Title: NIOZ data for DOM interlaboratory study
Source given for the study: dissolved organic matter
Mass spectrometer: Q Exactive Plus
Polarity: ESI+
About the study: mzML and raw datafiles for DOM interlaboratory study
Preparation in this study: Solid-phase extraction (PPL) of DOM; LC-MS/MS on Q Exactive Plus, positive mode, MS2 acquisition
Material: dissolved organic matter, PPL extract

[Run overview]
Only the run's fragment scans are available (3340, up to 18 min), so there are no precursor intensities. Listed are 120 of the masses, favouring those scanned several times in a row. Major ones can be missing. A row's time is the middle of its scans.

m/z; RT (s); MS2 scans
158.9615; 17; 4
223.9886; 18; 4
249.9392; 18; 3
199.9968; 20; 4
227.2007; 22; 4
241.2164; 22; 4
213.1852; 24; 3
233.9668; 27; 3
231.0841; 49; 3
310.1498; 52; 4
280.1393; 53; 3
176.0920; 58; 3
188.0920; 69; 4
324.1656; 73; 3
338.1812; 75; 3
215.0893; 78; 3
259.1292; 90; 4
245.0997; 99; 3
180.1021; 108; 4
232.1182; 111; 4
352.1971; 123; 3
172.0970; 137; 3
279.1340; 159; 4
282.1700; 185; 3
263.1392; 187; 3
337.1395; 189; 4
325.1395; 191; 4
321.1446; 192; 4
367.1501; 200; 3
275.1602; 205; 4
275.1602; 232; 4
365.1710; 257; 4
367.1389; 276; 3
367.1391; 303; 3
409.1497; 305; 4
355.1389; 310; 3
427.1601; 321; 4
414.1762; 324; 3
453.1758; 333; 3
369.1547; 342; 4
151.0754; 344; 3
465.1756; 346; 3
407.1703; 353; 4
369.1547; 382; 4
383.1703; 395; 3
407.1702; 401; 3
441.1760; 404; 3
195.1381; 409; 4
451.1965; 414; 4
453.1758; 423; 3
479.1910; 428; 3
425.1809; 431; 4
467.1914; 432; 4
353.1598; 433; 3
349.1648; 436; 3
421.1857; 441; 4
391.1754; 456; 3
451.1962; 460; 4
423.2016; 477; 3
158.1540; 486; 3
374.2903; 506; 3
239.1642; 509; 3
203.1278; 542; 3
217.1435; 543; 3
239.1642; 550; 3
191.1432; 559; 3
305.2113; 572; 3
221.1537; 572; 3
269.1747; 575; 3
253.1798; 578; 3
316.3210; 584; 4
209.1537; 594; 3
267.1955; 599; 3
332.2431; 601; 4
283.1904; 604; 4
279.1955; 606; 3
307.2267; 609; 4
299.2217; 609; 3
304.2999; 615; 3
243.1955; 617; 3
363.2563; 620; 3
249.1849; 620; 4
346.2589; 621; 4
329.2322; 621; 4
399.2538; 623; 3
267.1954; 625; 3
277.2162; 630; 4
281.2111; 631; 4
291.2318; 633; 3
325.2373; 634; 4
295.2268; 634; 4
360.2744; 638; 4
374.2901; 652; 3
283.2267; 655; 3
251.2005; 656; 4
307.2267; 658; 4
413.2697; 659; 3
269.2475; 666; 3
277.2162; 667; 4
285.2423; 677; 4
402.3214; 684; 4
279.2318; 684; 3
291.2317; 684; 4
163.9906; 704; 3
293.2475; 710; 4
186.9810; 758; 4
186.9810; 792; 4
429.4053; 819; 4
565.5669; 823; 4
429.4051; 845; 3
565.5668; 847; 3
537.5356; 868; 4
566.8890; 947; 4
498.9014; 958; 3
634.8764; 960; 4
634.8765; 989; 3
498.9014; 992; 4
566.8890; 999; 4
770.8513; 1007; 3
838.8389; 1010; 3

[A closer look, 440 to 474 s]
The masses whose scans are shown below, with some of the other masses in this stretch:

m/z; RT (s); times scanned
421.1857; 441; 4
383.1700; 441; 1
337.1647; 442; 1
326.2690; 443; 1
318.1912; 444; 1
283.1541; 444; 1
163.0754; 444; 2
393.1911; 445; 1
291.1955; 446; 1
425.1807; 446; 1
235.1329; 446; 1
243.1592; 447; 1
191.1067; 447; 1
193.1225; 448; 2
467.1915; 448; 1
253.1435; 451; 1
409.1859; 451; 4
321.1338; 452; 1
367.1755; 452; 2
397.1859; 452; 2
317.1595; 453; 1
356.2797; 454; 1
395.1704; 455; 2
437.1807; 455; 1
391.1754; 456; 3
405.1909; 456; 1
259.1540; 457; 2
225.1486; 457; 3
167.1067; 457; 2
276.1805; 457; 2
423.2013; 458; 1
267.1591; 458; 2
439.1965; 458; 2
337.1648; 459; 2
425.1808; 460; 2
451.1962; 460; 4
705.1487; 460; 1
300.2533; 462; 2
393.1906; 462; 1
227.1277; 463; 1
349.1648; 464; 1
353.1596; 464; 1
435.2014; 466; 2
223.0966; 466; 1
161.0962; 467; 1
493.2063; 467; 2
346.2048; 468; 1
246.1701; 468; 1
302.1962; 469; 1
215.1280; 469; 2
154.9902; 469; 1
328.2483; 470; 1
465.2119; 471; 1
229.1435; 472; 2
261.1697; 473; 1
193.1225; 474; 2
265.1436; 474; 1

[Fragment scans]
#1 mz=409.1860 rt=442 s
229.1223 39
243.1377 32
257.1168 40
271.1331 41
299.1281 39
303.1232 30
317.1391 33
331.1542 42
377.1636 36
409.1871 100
Ion C21H29O8+, likely [M+H]+ of C21H28O8; structure open. Estimated probability 0.95.
Fragment ions: 409.1871 C21H29O8+ (precursor); 331.1542 C19H23O5+; 317.1391 C18H21O5+; 303.1232 C17H19O5+; 299.1281 C18H19O4+; 271.1331 C17H19O3+; 229.1223 C15H17O2+

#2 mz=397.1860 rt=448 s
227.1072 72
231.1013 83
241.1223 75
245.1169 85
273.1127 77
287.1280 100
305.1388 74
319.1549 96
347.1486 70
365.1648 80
Ion C20H29O8+, likely [M+H]+ of C20H28O8; structure open. Estimated probability 0.94.
Fragment ions: 319.1549 C18H23O5+; 305.1388 C17H21O5+; 287.1280 C17H19O4+; 231.1013 C14H15O3+

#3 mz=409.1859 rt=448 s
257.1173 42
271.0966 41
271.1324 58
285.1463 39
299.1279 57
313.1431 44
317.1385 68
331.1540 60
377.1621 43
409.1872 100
Ion C21H29O8+, likely [M+H]+ of C21H28O8; structure open. Estimated probability 0.96.
Fragment ions: 409.1872 C21H29O8+ (precursor); 331.1540 C19H23O5+; 317.1385 C18H21O5+; 299.1279 C18H19O4+; 257.1173 C16H17O3+

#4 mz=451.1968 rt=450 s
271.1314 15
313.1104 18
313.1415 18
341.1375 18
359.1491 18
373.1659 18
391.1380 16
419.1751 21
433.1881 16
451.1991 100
Composition C23H31O9+; not identified further. Estimated probability 0.94.
Fragment ions: 451.1991 C23H31O9+ (precursor); 433.1881 C23H29O8+; 373.1659 C21H25O6+; 359.1491 C20H23O6+

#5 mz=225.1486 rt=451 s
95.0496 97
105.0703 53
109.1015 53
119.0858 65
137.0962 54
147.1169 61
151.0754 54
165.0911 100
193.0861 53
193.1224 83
Ion C13H21O3+, likely [M+H]+ of C13H20O3; structure open. Estimated probability 0.94.
Fragment ions: 193.1224 C12H17O2+; 165.0911 C10H13O2+; 151.0754 C9H11O2+; 147.1169 C11H15+; 137.0962 C9H13O+; 119.0858 C9H11+; 109.1015 C8H13+; 105.0703 C8H9+; 95.0496 C6H7O+

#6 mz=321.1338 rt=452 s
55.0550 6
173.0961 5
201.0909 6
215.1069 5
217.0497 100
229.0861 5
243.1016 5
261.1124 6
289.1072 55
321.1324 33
Ion C17H21O6+, likely [M+H]+ of C17H20O6; structure open. Estimated probability 0.94.
Fragment ions: 321.1324 C17H21O6+ (precursor); 289.1072 C16H17O5+; 261.1124 C15H17O4+; 243.1016 C15H15O3+; 229.0861 C14H13O3+; 217.0497 C12H9O4+; 215.1069 C14H15O2+; 201.0909 C13H13O2+; 173.0961 C12H13O+; 55.0550 C4H7+

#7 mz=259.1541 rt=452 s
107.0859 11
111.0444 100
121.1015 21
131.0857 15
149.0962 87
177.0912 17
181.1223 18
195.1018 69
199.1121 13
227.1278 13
Ion C13H23O5+, likely [M+H]+ of C13H22O5; structure open. Estimated probability 1.00. Likely class: Fatty Acyls.
Candidates for C13H22O5 [M+H]+, with the chance of each: dimethyl 6-oxoundecanedioate, COC(=O)CCCCC(=O)CCCCC(=O)OC (0.13); other (0.87)
Fragment ions: 227.1278 C12H19O4+; 195.1018 C11H15O3+; 181.1223 C11H17O2+; 177.0912 C11H13O2+; 149.0962 C10H13O+; 131.0857 C10H11+; 121.1015 C9H13+; 111.0444 C6H7O2+; 107.0859 C8H11+

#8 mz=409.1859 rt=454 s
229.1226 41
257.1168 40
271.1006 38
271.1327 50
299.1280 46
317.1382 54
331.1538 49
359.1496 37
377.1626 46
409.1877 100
Ion C21H29O8+, likely [M+H]+ of C21H28O8; structure open. Estimated probability 0.95.
Fragment ions: 409.1877 C21H29O8+ (precursor); 359.1496 C20H23O6+; 299.1280 C18H19O4+; 229.1226 C15H17O2+

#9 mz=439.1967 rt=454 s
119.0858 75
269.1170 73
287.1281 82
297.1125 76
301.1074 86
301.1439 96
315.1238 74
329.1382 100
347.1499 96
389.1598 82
Ion C22H31O9+, likely [M+H]+ of C22H30O9; structure open. Estimated probability 0.73.
Fragment ions: 389.1598 C21H25O7+; 347.1499 C19H23O6+; 301.1439 C18H21O4+; 287.1281 C17H19O4+; 119.0858 C9H11+

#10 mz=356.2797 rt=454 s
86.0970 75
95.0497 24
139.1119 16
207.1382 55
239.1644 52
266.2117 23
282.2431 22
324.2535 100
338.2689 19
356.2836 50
Ion C20H38NO4+, likely [M+H]+ of C20H37NO4; structure open. Estimated probability 0.81.
Fragment ions: 356.2836 C20H38NO4+ (precursor); 324.2535 C19H34NO3+; 282.2431 C17H32NO2+; 266.2117 C16H28NO2+; 239.1644 C14H23O3+; 139.1119 C9H15O+; 95.0497 C6H7O+; 86.0970 C5H12N+

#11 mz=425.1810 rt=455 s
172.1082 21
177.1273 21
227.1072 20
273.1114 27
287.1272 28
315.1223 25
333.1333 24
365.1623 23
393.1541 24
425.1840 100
Composition C21H29O9+; not identified further. Estimated probability 0.99.
Fragment ions: 425.1840 C21H29O9+ (precursor); 333.1333 C18H21O6+; 227.1072 C15H15O2+; 177.1273 C12H17O+

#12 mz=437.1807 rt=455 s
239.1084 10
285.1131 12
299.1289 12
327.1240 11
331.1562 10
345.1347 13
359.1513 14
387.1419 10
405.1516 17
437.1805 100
Composition C22H29O9+; not identified further. Estimated probability 0.99.
Fragment ions: 437.1805 C22H29O9+ (precursor); 345.1347 C19H21O6+; 327.1240 C19H19O5+; 299.1289 C18H19O4+; 285.1131 C17H17O4+

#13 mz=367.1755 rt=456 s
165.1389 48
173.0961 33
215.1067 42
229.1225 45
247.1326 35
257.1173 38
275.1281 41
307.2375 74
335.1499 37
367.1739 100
Ion C19H27O7+, likely [M+H]+ of C19H26O7; structure open. Estimated probability 0.91.
Fragment ions: 367.1739 C19H27O7+ (precursor); 335.1499 C18H23O6+; 275.1281 C16H19O4+; 257.1173 C16H17O3+; 247.1326 C15H19O3+; 229.1225 C15H17O2+; 215.1067 C14H15O2+; 173.0961 C12H13O+

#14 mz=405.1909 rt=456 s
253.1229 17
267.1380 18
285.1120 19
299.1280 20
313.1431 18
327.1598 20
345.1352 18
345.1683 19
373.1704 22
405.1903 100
Ion C22H29O7+, likely [M+H]+ of C22H28O7; structure open. Estimated probability 0.84.
Fragment ions: 405.1903 C22H29O7+ (precursor); 345.1352 C19H21O6+; 327.1598 C20H23O4+; 299.1280 C18H19O4+; 267.1380 C18H19O2+; 253.1229 C17H17O2+

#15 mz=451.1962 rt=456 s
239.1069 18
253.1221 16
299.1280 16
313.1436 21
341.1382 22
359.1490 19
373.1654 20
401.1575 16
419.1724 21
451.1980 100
Composition C23H31O9+; not identified further. Estimated probability 0.94.
Fragment ions: 451.1980 C23H31O9+ (precursor); 419.1724 C22H27O8+; 373.1654 C21H25O6+; 359.1490 C20H23O6+; 313.1436 C19H21O4+; 299.1280 C18H19O4+; 253.1221 C17H17O2+; 239.1069 C16H15O2+

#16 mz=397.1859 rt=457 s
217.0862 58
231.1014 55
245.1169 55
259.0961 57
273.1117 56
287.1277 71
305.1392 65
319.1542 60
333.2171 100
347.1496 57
Ion C20H29O8+, likely [M+H]+ of C20H28O8; structure open. Estimated probability 0.92.
Fragment ions: 347.1496 C19H23O6+; 319.1542 C18H23O5+; 305.1392 C17H21O5+; 287.1277 C17H19O4+; 231.1014 C14H15O3+; 217.0862 C13H13O3+

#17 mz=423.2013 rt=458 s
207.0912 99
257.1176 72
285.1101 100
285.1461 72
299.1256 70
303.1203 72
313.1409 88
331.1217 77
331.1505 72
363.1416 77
Composition C22H31O8+; not identified further. This ion alone may not settle the call.

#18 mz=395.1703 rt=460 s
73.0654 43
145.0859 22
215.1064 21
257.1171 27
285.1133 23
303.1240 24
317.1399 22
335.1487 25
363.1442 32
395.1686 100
Neutral losses: CH4O to 363.1442, C6H12O6 to 215.1064. Low-mass fragments fit 145.0859 C7H13O3+, 73.0654 C4H9O+. Formula: undetermined. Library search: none.

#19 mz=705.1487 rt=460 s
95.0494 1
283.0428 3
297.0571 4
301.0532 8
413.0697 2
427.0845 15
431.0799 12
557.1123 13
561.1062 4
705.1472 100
Best ion formula, uncertain: C26H34NaO21+. Estimated probability 0.66.
Fragment ions: 705.1472 C26H34NaO21+ (precursor); 561.1062 C20H26NaO17+; 557.1123 C21H26NaO16+; 431.0799 C15H20NaO13+; 413.0697 C15H18NaO12+; 301.0532 C10H14NaO9+; 283.0428 C10H12NaO8+; 95.0494 C6H7O+

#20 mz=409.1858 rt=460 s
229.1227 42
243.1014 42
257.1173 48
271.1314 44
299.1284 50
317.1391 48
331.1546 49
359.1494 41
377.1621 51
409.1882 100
Ion C21H29O8+, likely [M+H]+ of C21H28O8; structure open. Estimated probability 0.95.
Fragment ions: 409.1882 C21H29O8+ (precursor); 359.1494 C20H23O6+; 331.1546 C19H23O5+; 317.1391 C18H21O5+; 299.1284 C18H19O4+; 257.1173 C16H17O3+; 243.1014 C15H15O3+; 229.1227 C15H17O2+

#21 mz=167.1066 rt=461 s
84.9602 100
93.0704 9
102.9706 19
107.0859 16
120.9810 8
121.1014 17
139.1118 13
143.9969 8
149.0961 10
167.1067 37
Composition C10H15O2+; not identified further. Some main peaks are unassigned, so the spectrum may be mixed.

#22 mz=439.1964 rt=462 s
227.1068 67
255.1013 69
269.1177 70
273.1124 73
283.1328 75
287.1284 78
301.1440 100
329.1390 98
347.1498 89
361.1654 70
Ion C22H31O9+, likely [M+H]+ of C22H30O9; structure open. Estimated probability 0.74.
Fragment ions: 361.1654 C20H25O6+; 347.1498 C19H23O6+; 329.1390 C19H21O5+; 301.1440 C18H21O4+; 287.1284 C17H19O4+; 273.1124 C16H17O4+; 227.1068 C15H15O2+

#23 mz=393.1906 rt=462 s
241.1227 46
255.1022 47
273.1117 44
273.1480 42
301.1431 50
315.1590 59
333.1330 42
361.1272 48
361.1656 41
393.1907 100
Ion C21H29O7+, likely [M+H]+ of C21H28O7; structure open. Estimated probability 0.87.
Fragment ions: 393.1907 C21H29O7+ (precursor); 361.1656 C20H25O6+; 315.1590 C19H23O4+; 241.1227 C16H17O2+

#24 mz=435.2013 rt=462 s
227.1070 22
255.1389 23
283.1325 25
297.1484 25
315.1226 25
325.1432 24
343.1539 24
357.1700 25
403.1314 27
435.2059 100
Ion C23H31O8+, likely [M+H]+ of C23H30O8; structure open.

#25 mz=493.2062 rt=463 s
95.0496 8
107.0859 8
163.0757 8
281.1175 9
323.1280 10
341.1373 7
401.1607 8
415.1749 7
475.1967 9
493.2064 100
Best ion formula, uncertain: C25H33O10+. Estimated probability 0.60.
Fragment ions: 493.2064 C25H33O10+ (precursor); 475.1967 C25H31O9+; 401.1607 C22H25O7+; 281.1175 C18H17O3+; 163.0757 C10H11O2+; 107.0859 C8H11+; 95.0496 C6H7O+

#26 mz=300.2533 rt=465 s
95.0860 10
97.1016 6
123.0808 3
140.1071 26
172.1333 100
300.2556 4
Composition C17H34NO3+; not identified further. Estimated probability 0.95.
Fragment ions: 300.2556 C17H34NO3+ (precursor); 172.1333 C9H18NO2+; 140.1071 C8H14NO+; 97.1016 C7H13+; 95.0860 C7H11+

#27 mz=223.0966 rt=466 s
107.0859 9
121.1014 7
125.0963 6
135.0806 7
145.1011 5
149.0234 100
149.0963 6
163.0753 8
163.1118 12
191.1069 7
Composition C12H15O4+; not identified further. Estimated probability 1.00.
Fragment ions: 163.0753 C10H11O2+; 149.0963 C10H13O+; 149.0234 C8H5O3+; 145.1011 C11H13+; 135.0806 C9H11O+; 125.0963 C8H13O+; 121.1014 C9H13+; 107.0859 C8H11+

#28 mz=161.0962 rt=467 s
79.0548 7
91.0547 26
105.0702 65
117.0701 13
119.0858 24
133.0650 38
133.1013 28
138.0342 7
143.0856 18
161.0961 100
Composition C11H13O+; not identified further. Estimated probability 1.00.
Fragment ions: 161.0961 C11H13O+ (precursor); 143.0856 C11H11+; 133.1013 C10H13+; 133.0650 C9H9O+; 119.0858 C9H11+; 117.0701 C9H9+; 105.0702 C8H9+; 91.0547 C7H7+; 79.0548 C6H7+

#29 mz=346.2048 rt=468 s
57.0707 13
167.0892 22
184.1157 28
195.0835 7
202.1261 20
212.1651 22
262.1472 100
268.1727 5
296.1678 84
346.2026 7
Ion C17H32NO4S+, likely [M+H]+ of C17H31NO4S; structure open. Estimated probability 0.84.
Fragment ions: 346.2026 C17H32NO4S+ (precursor); 296.1678 C16H26NO2S+; 262.1472 C12H24NO3S+; 212.1651 C12H22NO2+; 202.1261 C10H20NOS+; 184.1157 C10H18NS+; 167.0892 C10H15S+; 57.0707 C4H9+

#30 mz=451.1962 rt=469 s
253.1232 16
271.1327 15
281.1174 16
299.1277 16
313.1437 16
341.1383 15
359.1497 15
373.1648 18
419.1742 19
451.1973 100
Composition C23H31O9+; not identified further. Estimated probability 0.94.
Fragment ions: 451.1973 C23H31O9+ (precursor); 373.1648 C21H25O6+; 359.1497 C20H23O6+; 341.1383 C20H21O5+; 313.1437 C19H21O4+; 299.1277 C18H19O4+; 271.1327 C17H19O3+; 253.1232 C17H17O2+

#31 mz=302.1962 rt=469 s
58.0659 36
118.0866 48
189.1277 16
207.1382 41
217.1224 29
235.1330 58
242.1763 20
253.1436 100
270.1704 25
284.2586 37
Composition C15H28NO5+; not identified further. Estimated probability 1.00.
Fragment ions: 270.1704 C14H24NO4+; 253.1436 C14H21O4+; 242.1763 C13H24NO3+; 235.1330 C14H19O3+; 217.1224 C14H17O2+; 207.1382 C13H19O2+; 189.1277 C13H17O+

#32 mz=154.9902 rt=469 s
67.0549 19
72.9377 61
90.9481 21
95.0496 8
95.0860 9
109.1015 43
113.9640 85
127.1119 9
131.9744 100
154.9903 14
Likely iron adduct ion: FeC4H7N2O+. Estimated probability 0.95.

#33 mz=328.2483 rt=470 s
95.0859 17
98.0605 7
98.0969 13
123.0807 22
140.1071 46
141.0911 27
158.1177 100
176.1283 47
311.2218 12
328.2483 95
C18H33NO4, [M+H]+: C1CCCC(=O)NC(CC(C)C)C(O)CC(=O)OC(C)CCC1 or an isomer (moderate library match).
Fragment ions: 328.2483 C18H34NO4+ (precursor); 176.1283 C8H18NO3+; 158.1177 C8H16NO2+; 140.1071 C8H14NO+; 123.0807 C8H11O+

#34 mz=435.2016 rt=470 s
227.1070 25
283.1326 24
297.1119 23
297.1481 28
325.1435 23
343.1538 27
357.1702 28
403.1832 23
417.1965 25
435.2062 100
Ion C23H31O8+, likely [M+H]+ of C23H30O8; structure open. Estimated probability 0.79.
Fragment ions: 435.2062 C23H31O8+ (precursor); 357.1702 C21H25O5+; 325.1435 C20H21O4+; 227.1070 C15H15O2+

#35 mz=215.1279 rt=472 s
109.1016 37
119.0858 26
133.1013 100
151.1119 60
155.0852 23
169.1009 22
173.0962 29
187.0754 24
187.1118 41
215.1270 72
Composition C11H19O4+; not identified further. This scan alone may not settle the call. Estimated probability 0.96.
Fragment ions: 215.1270 C11H19O4+ (precursor); 151.1119 C10H15O+; 133.1013 C10H13+; 119.0858 C9H11+; 109.1016 C8H13+

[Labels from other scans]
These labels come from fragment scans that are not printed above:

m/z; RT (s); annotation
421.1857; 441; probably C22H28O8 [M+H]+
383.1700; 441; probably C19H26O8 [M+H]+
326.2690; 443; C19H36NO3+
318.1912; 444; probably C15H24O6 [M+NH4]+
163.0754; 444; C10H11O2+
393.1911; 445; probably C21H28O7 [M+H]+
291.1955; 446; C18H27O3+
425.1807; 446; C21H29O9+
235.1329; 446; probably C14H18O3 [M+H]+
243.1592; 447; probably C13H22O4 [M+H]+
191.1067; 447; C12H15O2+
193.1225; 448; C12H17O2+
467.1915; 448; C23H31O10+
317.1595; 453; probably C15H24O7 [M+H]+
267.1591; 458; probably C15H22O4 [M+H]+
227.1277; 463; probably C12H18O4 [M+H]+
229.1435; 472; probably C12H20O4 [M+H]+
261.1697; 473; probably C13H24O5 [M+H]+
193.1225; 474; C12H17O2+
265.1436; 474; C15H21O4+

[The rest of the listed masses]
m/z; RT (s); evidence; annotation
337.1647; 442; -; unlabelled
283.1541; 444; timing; probably [M+H-H2O]+ of the molecule that gives 318.1912 (C15H24O6)
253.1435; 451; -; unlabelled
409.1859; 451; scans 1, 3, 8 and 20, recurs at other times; probably C21H28O8 [M+H]+ (perhaps background, or a peak's tail)
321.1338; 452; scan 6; probably C17H20O6 [M+H]+
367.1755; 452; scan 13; probably C19H26O7 [M+H]+
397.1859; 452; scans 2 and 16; probably C20H28O8 [M+H]+
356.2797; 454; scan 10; probably C20H37NO4 [M+H]+
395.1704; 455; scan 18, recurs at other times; unlabelled (perhaps background, or a peak's tail)
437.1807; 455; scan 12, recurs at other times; C22H29O9+ (perhaps background, or a peak's tail)
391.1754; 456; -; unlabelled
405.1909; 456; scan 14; probably C22H28O7 [M+H]+
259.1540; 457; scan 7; probably C13H22O5 [M+H]+
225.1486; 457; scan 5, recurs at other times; probably C13H20O3 [M+H]+ (perhaps background, or a peak's tail)
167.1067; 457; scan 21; probably C10H15O2+ (the spectrum may be mixed)
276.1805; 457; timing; probably [M+NH4]+ of the molecule that gives 259.1540 (C13H22O5)
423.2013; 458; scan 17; probably C22H31O8+
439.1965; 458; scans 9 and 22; probably C22H30O9 [M+H]+
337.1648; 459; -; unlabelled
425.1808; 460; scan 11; C21H29O9+
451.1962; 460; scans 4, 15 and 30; C23H31O9+
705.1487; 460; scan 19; tentatively C26H34NaO21+
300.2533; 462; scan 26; C17H34NO3+
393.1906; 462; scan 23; probably C21H28O7 [M+H]+
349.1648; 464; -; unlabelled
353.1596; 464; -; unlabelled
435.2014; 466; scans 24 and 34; probably C23H30O8 [M+H]+
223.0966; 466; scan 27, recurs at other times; C12H15O4+ (perhaps background, or a peak's tail)
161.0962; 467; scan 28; C11H13O+
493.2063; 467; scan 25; tentatively C25H33O10+
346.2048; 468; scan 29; probably C17H31NO4S [M+H]+
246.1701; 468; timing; probably [M+NH4]+ of the molecule that gives 229.1435 (C12H20O4)
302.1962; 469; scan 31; C15H28NO5+
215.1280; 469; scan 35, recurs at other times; probably C11H19O4+ (perhaps background, or a peak's tail)
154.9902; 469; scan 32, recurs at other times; probably an iron adduct ion (perhaps background, or a peak's tail)
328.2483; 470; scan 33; tentatively CC(C)CC1NC(=O)CCCCCCCC(C)OC(=O)CC1O or an isomer, C18H33NO4 [M+H]+
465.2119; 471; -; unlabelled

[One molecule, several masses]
- At 444 s, 2 masses probably come from one molecule, C15H24O6: 318.1912 [M+NH4]+ and 283.1541 [M+H-H2O]+.
- At 457 s, 2 masses probably come from one molecule, C13H22O5: 259.1540 [M+H]+ and 276.1805 [M+NH4]+.
- At 472 s, 2 masses probably come from one molecule, C12H20O4: 229.1435 [M+H]+ and 246.1701 [M+NH4]+.